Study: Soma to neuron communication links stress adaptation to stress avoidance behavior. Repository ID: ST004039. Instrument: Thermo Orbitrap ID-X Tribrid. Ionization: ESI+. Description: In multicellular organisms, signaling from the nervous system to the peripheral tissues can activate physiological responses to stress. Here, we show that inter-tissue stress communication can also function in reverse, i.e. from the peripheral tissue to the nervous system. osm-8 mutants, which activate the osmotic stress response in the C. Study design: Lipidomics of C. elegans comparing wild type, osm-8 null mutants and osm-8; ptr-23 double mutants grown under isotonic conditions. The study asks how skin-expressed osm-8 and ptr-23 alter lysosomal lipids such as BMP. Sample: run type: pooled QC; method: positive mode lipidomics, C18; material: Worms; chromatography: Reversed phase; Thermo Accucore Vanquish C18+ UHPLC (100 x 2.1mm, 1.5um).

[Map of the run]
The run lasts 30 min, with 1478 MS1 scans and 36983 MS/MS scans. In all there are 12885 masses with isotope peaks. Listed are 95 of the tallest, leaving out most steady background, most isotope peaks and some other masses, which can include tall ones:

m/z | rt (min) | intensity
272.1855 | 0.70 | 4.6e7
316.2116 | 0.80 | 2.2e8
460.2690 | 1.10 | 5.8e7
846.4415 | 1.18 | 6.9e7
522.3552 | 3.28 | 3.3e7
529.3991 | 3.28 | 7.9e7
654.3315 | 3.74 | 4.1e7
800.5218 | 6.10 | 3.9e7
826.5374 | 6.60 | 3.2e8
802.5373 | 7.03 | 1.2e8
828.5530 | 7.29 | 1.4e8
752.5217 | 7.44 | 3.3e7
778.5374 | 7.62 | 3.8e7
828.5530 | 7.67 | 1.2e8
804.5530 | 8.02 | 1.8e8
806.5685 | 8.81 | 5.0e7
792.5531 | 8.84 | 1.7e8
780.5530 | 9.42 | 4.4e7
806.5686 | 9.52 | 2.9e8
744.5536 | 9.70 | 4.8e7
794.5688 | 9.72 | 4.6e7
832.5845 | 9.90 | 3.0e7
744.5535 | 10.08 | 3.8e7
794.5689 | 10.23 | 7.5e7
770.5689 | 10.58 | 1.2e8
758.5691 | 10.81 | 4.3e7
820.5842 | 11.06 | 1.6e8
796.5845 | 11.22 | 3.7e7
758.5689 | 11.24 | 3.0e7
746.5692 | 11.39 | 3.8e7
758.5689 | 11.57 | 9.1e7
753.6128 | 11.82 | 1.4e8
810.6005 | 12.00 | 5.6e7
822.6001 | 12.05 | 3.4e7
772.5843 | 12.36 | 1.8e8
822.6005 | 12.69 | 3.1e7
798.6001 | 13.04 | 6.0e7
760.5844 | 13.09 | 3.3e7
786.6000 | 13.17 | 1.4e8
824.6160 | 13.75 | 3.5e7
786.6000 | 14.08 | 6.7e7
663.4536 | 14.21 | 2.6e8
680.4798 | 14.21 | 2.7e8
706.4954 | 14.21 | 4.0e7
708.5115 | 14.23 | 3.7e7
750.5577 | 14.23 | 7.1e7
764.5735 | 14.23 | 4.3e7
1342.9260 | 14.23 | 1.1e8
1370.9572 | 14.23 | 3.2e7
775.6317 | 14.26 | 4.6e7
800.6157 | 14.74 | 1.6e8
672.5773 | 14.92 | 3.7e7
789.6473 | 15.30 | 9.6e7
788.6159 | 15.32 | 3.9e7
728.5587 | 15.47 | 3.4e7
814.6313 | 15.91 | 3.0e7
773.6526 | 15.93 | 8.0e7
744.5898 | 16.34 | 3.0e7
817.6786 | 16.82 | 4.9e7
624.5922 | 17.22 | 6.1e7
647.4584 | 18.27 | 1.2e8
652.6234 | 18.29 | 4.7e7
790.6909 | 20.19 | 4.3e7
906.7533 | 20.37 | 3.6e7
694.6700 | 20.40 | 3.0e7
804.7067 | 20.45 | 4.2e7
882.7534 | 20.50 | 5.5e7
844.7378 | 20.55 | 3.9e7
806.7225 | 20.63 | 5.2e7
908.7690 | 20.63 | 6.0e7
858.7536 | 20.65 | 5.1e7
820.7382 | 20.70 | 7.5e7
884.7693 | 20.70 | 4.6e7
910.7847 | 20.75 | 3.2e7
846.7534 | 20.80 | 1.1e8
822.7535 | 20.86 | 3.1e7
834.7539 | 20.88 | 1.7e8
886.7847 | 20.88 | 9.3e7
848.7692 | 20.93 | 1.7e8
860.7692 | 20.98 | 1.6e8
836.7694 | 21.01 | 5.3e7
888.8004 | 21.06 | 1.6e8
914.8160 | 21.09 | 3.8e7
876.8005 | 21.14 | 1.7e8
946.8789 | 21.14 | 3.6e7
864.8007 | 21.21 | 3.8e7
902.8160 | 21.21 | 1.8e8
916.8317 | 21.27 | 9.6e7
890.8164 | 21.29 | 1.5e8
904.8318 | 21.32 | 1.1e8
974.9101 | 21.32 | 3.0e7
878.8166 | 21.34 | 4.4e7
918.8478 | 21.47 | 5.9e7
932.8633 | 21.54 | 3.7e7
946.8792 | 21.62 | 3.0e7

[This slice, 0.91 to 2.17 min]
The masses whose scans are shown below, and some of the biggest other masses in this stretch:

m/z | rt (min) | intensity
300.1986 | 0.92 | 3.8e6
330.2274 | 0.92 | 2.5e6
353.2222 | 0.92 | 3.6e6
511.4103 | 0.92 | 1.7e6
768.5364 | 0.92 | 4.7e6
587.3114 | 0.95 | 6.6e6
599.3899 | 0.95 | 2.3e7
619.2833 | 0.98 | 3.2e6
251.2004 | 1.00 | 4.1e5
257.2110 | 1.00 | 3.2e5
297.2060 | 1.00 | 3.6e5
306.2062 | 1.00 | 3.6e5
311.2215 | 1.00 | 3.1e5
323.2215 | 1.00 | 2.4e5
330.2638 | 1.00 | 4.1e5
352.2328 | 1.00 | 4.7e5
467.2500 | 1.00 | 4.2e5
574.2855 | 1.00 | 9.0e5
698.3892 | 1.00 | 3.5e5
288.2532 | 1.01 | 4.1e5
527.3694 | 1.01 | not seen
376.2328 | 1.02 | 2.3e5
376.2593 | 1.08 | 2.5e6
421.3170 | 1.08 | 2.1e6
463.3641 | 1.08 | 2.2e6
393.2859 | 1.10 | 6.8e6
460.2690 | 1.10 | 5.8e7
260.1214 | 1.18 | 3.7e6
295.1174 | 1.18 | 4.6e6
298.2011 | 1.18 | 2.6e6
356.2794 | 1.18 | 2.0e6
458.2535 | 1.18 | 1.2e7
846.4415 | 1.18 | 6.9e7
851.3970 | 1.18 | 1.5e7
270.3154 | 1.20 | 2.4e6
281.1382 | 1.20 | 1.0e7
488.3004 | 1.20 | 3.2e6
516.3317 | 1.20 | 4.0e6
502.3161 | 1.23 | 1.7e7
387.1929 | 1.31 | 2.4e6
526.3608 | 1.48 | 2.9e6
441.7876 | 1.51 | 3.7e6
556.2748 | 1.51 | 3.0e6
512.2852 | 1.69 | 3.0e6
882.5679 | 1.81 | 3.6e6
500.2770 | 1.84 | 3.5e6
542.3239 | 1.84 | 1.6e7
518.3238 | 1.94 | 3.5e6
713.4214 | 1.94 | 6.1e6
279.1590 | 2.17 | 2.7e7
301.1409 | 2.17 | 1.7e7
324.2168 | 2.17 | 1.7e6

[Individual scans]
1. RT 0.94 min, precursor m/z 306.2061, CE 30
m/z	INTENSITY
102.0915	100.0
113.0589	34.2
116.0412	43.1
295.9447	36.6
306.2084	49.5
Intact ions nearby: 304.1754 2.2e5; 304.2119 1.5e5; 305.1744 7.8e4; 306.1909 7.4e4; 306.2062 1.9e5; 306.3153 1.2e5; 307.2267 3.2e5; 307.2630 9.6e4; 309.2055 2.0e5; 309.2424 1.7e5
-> Composition C18H28NO3+; not identified further. Confidence 0.90.
Fragment ions: 306.2084: C18H28NO3+ (precursor); 113.0589: C6H9O2+; 102.0915: C5H12NO+

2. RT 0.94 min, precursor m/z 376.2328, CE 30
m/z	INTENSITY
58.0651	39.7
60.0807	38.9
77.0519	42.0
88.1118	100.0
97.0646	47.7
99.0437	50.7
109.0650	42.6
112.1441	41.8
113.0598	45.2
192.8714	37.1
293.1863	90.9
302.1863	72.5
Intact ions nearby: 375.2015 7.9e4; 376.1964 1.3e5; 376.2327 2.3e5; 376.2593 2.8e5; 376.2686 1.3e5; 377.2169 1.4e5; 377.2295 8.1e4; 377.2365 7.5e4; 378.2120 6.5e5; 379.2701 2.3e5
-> Tentative composition C18H34NO7+. This ion alone may not settle the call. Confidence 0.80. The spectrum may be mixed.
Fragment ions: 113.0598: C6H9O2+; 109.0650: C7H9O+; 99.0437: C5H7O2+; 97.0646: C6H9O+; 88.1118: C5H14N+; 60.0807: C3H10N+; 58.0651: C3H8N+

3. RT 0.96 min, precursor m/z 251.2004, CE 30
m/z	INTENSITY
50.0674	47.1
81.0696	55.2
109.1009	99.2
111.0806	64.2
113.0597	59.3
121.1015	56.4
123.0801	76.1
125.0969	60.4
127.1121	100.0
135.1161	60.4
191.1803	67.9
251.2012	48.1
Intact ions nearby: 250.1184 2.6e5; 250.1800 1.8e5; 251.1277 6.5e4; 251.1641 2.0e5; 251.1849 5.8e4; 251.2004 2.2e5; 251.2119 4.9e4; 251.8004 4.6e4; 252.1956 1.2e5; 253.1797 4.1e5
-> C16H27O2+; most likely C16H26O2 as [M+H]+. No structure assigned. Confidence 0.92.
Possible structures for C16H26O2 [M+H]+ (probability): CC(=O)OC1C(C)CCC2(C)C(C)=CCCC12C 0.17; (2,4,9,9-tetramethylspiro[4.5]dec-2-en-10-yl) acetate, CC(=O)OC1C(C)(C)CCCC12CC(C)=CC2C 0.06; alpha-isomethylionyl acetate, CC(=O)OC(C)C(C)=CC1C(C)=CCCC1(C)C 0.05; (2,3,9,9-tetramethylspiro[4.5]dec-2-en-10-yl) acetate, CC(=O)OC1C(C)(C)CCCC12CC(C)=C(C)C2 0.04; something else 0.68
Fragment ions: 251.2012: C16H27O2+ (precursor); 135.1161: C10H15+; 127.1121: C8H15O+; 123.0801: C8H11O+; 121.1015: C9H13+; 113.0597: C6H9O2+; 111.0806: C7H11O+; 109.1009: C8H13+; 81.0696: C6H9+

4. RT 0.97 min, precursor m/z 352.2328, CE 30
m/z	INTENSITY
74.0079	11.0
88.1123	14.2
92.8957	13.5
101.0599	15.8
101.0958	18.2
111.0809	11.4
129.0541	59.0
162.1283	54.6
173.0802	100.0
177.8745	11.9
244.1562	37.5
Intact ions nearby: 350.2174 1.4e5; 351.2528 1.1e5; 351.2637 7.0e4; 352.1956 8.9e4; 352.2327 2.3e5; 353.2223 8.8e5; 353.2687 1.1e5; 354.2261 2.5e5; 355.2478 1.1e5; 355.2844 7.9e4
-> Composition C16H34NO7+; not identified further. Confidence 0.99.
Fragment ions: 173.0802: C8H13O4+; 162.1283: C11H16N+; 129.0541: C6H9O3+; 111.0809: C7H11O+; 101.0958: C6H13O+; 101.0599: C5H9O2+

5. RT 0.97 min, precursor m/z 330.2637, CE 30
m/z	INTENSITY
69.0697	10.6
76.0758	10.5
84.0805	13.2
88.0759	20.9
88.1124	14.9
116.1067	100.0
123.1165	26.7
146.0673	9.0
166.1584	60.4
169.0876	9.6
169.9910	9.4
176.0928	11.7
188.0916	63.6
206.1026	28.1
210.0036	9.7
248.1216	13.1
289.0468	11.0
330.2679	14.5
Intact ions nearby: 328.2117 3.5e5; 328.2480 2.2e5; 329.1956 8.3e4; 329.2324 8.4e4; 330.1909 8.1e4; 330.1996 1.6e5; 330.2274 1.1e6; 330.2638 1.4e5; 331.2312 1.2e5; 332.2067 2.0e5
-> Tentative composition C18H36NO4+. Confidence 0.68. The spectrum may be mixed.
Fragment ions: 188.0916: C8H14NO4+; 166.1584: C11H20N+; 123.1165: C9H15+; 116.1067: C6H14NO+; 88.1124: C5H14N+; 88.0759: C4H10NO+; 84.0805: C5H10N+; 76.0758: C3H10NO+; 69.0697: C5H9+

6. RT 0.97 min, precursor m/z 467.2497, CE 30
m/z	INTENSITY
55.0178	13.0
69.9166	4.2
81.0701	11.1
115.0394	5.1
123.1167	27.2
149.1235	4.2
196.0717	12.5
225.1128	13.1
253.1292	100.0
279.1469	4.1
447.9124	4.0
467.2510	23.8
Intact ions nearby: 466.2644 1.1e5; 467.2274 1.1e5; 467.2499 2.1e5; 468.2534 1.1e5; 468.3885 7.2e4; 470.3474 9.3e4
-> Ranked ion formulas (unconfirmed): C22H35N4O7+, score 0.51. If right, neutral C22H34N4O7, [M+H]+. Assuming C22H35N4O7+: fragment formulas: 253.1292 C11H17N4O3+, 225.1128 C13H13N4+, 196.0717 C8H10N3O3+, 123.1167 C9H15+, 115.0394 C5H7O3+, 81.0701 C6H9+, 55.0178 C3H3O+. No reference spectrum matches.

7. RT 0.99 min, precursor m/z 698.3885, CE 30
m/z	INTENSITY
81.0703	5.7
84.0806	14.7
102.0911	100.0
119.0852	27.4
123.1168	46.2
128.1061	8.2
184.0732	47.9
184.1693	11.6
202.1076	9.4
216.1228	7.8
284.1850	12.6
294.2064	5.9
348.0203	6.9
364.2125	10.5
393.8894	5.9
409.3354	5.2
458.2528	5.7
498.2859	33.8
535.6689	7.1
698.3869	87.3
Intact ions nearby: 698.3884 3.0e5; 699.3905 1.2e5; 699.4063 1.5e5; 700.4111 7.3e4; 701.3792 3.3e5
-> Low-mass fragments fit 123.1168 C9H15+, 119.0852 C9H11+, 102.0911 C5H12NO+, 84.0806 C5H10N+. No confident formula. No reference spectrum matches.

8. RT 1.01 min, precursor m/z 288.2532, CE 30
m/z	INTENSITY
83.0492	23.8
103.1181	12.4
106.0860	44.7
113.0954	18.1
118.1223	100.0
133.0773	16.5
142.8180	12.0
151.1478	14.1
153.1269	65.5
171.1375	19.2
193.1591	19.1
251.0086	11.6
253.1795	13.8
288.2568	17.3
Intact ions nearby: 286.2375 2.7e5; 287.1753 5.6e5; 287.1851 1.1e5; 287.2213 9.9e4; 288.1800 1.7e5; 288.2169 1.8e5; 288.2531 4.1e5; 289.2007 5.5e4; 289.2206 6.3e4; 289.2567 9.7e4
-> Tentative composition C16H34NO3+. Confidence 0.71.
Fragment ions: 193.1591: C13H21O+; 171.1375: C10H19O2+; 153.1269: C10H17O+; 151.1478: C11H19+; 118.1223: C6H16NO+; 113.0954: C7H13O+; 106.0860: C4H12NO2+; 83.0492: C5H7O+

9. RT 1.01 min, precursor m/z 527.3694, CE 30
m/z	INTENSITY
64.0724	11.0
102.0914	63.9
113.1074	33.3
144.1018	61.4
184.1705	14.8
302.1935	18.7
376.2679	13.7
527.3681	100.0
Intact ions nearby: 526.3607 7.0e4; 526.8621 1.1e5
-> Tentative composition C28H51N2O7+. Confidence 0.78.
Fragment ions: 527.3681: C28H51N2O7+ (precursor); 376.2679: C19H38NO6+; 144.1018: C7H14NO2+; 113.1074: C6H13N2+; 102.0914: C5H12NO+

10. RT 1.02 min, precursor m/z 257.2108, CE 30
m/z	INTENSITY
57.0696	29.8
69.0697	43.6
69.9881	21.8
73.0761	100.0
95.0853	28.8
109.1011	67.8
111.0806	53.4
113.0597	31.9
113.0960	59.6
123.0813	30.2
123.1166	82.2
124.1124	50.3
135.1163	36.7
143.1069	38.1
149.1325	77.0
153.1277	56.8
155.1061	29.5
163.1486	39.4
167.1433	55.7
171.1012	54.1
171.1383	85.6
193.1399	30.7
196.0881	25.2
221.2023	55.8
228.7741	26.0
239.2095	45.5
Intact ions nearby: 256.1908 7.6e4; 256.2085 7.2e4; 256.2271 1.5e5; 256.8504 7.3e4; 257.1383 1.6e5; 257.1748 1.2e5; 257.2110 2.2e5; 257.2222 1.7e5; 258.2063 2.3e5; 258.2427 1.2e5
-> Tentative composition C15H29O3+. This ion alone may not settle the call. Confidence 0.68. The spectrum may be mixed.
Fragment ions: 171.1383: C10H19O2+ loss of C5H10O; 171.1012: C9H15O3+ loss of C6H14; 167.1433: C11H19O+ loss of C4H10O2; 163.1486: C12H19+; 155.1061: C9H15O2+; 153.1277: C10H17O+; 143.1069: C8H15O2+; 135.1163: C10H15+; 123.1166: C9H15+; 113.0960: C7H13O+; 113.0597: C6H9O2+; 111.0806: C7H11O+; 109.1011: C8H13+; 95.0853: C7H11+; 69.0697: C5H9+; 57.0696: C4H9+

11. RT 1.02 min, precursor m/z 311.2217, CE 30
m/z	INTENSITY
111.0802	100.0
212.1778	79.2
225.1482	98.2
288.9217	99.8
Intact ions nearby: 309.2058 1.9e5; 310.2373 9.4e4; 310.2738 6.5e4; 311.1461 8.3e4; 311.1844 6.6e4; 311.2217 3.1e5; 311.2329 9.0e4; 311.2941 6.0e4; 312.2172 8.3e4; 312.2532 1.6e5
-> Tentative composition C18H31O4+. Confidence 0.52.
Fragment ions: 225.1482: C13H21O3+ loss of C5H10O; 111.0802: C7H11O+

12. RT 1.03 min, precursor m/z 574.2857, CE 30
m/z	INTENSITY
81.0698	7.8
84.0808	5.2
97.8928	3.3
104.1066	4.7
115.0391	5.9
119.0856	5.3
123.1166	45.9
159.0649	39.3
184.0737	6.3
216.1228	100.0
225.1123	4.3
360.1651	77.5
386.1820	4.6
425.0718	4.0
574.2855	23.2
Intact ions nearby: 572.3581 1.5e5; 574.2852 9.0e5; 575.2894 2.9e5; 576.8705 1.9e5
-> Tentative composition C27H44NO12+. Confidence 0.78.
Fragment ions: 574.2855: C27H44NO12+ (precursor); 360.1651: C16H26NO8+; 225.1123: C12H17O4+; 216.1228: C10H18NO4+; 159.0649: C7H11O4+; 123.1166: C9H15+; 119.0856: C9H11+; 115.0391: C5H7O3+; 104.1066: C5H14NO+; 84.0808: C5H10N+; 81.0698: C6H9+

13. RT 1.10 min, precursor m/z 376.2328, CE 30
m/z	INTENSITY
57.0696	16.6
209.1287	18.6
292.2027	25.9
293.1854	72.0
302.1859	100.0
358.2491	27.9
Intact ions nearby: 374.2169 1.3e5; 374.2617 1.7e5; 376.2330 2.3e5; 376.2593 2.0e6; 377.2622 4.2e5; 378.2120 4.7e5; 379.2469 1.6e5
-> Tentative composition C18H34NO7+. A better scan would help confirm this. The spectrum may be mixed.

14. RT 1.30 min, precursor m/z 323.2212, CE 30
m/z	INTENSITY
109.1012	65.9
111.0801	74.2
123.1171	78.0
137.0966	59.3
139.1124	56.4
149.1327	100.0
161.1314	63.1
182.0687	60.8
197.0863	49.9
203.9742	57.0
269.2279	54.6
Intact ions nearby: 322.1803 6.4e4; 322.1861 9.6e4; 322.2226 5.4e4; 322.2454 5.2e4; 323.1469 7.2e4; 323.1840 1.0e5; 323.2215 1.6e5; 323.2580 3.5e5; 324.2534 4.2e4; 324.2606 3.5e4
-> Composition C19H31O4+; not identified further. A better scan would help confirm this. Confidence 0.95. The spectrum may be mixed.
Possible structures (probability): COC(=O)C(=CC(C)CCC1=C(C)CCCC1(C)C)C(=O)OC as [M+H]+ 0.07; Octalactin B, CC(=CCC(O)C(C)C)C(=O)C(C)C1CCC(C)C(O)CC(=O)O1 as [M+H-H2O]+ 0.05; something else 0.88
Fragment ions: 161.1314: C12H17+; 149.1327: C11H17+; 139.1124: C9H15O+; 137.0966: C9H13O+; 123.1171: C9H15+; 111.0801: C7H11O+; 109.1012: C8H13+

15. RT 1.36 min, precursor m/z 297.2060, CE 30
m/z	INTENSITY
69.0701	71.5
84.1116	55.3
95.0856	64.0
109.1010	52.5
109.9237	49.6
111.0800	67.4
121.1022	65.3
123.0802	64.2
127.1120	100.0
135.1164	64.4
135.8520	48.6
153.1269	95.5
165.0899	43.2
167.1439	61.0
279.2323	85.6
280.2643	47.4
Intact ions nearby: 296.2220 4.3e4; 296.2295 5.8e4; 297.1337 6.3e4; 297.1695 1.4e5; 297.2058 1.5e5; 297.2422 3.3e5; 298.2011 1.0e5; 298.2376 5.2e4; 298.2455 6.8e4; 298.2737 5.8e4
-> Tentative composition C17H29O4+. A better scan would help confirm this. Confidence 0.81. The spectrum may be mixed.
Possible structures for C17H28O4 [M+H]+ (probability): 10-Deoxymethynolide, CCC1OC(=O)C(C)C(O)C(C)CC(C)C(=O)C=CC1C 0.06; CCC(C)C(=O)OCC(C)=CCCC(C)=CCOC(C)=O 0.03; CCOC(=O)C(C)C(=O)CC(O)CC1CC=C(C)C1(C)C 0.03; something else 0.88
Fragment ions: 165.0899: C10H13O2+; 153.1269: C10H17O+; 135.1164: C10H15+; 127.1120: C8H15O+; 123.0802: C8H11O+; 111.0800: C7H11O+; 109.1010: C8H13+; 95.0856: C7H11+; 69.0701: C5H9+

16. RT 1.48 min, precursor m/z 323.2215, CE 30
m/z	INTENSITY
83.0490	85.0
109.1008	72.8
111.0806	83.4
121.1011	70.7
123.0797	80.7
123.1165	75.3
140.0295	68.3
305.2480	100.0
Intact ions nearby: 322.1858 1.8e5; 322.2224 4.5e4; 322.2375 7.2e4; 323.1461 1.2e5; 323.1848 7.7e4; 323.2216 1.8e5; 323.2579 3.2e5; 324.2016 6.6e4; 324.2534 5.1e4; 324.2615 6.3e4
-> Composition C19H31O4+; not identified further. Confidence 0.99. The spectrum may be mixed.
Fragment ions: 123.1165: C9H15+; 123.0797: C8H11O+; 121.1011: C9H13+; 111.0806: C7H11O+; 109.1008: C8H13+; 83.0490: C5H7O+

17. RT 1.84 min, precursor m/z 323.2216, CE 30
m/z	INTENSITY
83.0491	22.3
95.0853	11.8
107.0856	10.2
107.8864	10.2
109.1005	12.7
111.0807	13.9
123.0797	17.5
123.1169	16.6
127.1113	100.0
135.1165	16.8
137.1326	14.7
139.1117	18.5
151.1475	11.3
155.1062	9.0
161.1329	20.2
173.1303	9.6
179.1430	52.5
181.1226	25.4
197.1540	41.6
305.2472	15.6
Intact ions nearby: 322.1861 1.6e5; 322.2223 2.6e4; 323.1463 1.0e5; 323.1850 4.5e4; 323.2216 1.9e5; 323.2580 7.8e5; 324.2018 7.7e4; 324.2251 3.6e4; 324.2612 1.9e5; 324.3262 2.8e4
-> Composition C19H31O4+; not identified further. Confidence 0.92.
Fragment ions: 197.1540: C12H21O2+; 181.1226: C11H17O2+; 179.1430: C12H19O+; 161.1329: C12H17+; 155.1062: C9H15O2+; 151.1475: C11H19+; 139.1117: C9H15O+; 137.1326: C10H17+; 135.1165: C10H15+; 127.1113: C8H15O+; 123.1169: C9H15+; 123.0797: C8H11O+; 111.0807: C7H11O+; 109.1005: C8H13+; 107.0856: C8H11+; 95.0853: C7H11+; 83.0491: C5H7O+

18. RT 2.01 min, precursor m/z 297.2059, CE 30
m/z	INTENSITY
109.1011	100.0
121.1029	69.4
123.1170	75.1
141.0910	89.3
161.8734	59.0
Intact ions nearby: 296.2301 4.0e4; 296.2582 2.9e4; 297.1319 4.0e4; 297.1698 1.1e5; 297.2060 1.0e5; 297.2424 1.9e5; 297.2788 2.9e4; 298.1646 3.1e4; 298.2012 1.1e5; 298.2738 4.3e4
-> Composition C17H29O4+; not identified further. Confidence 0.91.
Fragment ions: 141.0910: C8H13O2+; 123.1170: C9H15+; 109.1011: C8H13+

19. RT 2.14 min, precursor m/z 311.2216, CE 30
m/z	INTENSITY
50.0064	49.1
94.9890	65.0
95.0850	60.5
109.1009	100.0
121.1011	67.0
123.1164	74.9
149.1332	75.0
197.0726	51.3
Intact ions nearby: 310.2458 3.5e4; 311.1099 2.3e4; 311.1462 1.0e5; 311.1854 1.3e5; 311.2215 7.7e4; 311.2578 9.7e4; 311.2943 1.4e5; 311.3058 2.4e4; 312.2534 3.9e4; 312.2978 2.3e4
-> Tentative composition C18H31O4+. Confidence 0.59. The spectrum may be mixed.
Fragment ions: 123.1164: C9H15+; 121.1011: C9H13+; 109.1009: C8H13+; 95.0850: C7H11+

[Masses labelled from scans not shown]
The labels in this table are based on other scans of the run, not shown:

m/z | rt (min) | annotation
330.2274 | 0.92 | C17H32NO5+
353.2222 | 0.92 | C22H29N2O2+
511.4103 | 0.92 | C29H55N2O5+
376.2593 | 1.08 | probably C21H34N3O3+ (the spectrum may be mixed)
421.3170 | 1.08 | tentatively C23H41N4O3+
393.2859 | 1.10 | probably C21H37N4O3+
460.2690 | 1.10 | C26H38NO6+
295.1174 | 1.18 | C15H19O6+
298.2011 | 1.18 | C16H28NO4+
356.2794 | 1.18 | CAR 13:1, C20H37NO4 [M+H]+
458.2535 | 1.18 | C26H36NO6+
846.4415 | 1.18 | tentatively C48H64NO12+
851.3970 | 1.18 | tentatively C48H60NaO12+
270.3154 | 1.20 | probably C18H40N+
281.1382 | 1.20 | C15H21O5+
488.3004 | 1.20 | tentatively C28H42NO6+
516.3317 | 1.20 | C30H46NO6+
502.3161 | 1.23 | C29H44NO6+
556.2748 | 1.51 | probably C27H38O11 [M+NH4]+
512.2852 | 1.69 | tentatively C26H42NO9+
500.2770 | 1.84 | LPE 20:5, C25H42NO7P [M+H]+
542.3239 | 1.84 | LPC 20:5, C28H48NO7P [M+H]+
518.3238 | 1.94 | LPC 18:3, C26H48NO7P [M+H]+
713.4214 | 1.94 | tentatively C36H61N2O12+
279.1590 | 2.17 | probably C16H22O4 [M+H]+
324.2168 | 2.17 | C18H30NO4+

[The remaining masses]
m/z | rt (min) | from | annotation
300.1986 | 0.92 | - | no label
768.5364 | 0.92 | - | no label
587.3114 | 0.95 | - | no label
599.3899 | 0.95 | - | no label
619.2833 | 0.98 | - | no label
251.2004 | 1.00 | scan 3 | probably C16H26O2 [M+H]+
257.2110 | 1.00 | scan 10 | tentatively C15H29O3+ (the spectrum may be mixed)
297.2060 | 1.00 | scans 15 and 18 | tentatively C17H29O4+ (the spectrum may be mixed)
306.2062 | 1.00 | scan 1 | C18H28NO3+
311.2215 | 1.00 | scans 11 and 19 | tentatively C18H31O4+
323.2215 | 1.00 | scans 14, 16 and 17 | probably C19H31O4+ (the spectrum may be mixed)
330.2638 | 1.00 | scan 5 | tentatively C18H36NO4+ (the spectrum may be mixed)
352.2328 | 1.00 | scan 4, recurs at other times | C16H34NO7+ (perhaps background, or a peak's tail)
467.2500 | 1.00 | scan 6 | no label
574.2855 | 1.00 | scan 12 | tentatively C27H44NO12+
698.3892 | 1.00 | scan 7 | no label
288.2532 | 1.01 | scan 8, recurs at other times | tentatively C16H34NO3+ (perhaps background, or a peak's tail)
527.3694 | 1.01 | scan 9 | tentatively C28H51N2O7+ (not in the survey scan, so doubtful)
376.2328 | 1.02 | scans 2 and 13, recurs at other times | tentatively C18H34NO7+ (the spectrum may be mixed) (perhaps background, or a peak's tail)
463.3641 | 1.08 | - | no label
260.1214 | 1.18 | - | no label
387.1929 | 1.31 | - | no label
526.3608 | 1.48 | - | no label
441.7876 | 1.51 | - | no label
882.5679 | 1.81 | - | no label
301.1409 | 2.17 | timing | probably [M+Na]+ of the molecule that gives 279.1590 (C16H22O4)

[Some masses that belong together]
- At 2.17 min, 2 masses probably come from one molecule, C16H22O4: 279.1590 [M+H]+ and 301.1409 [M+Na]+.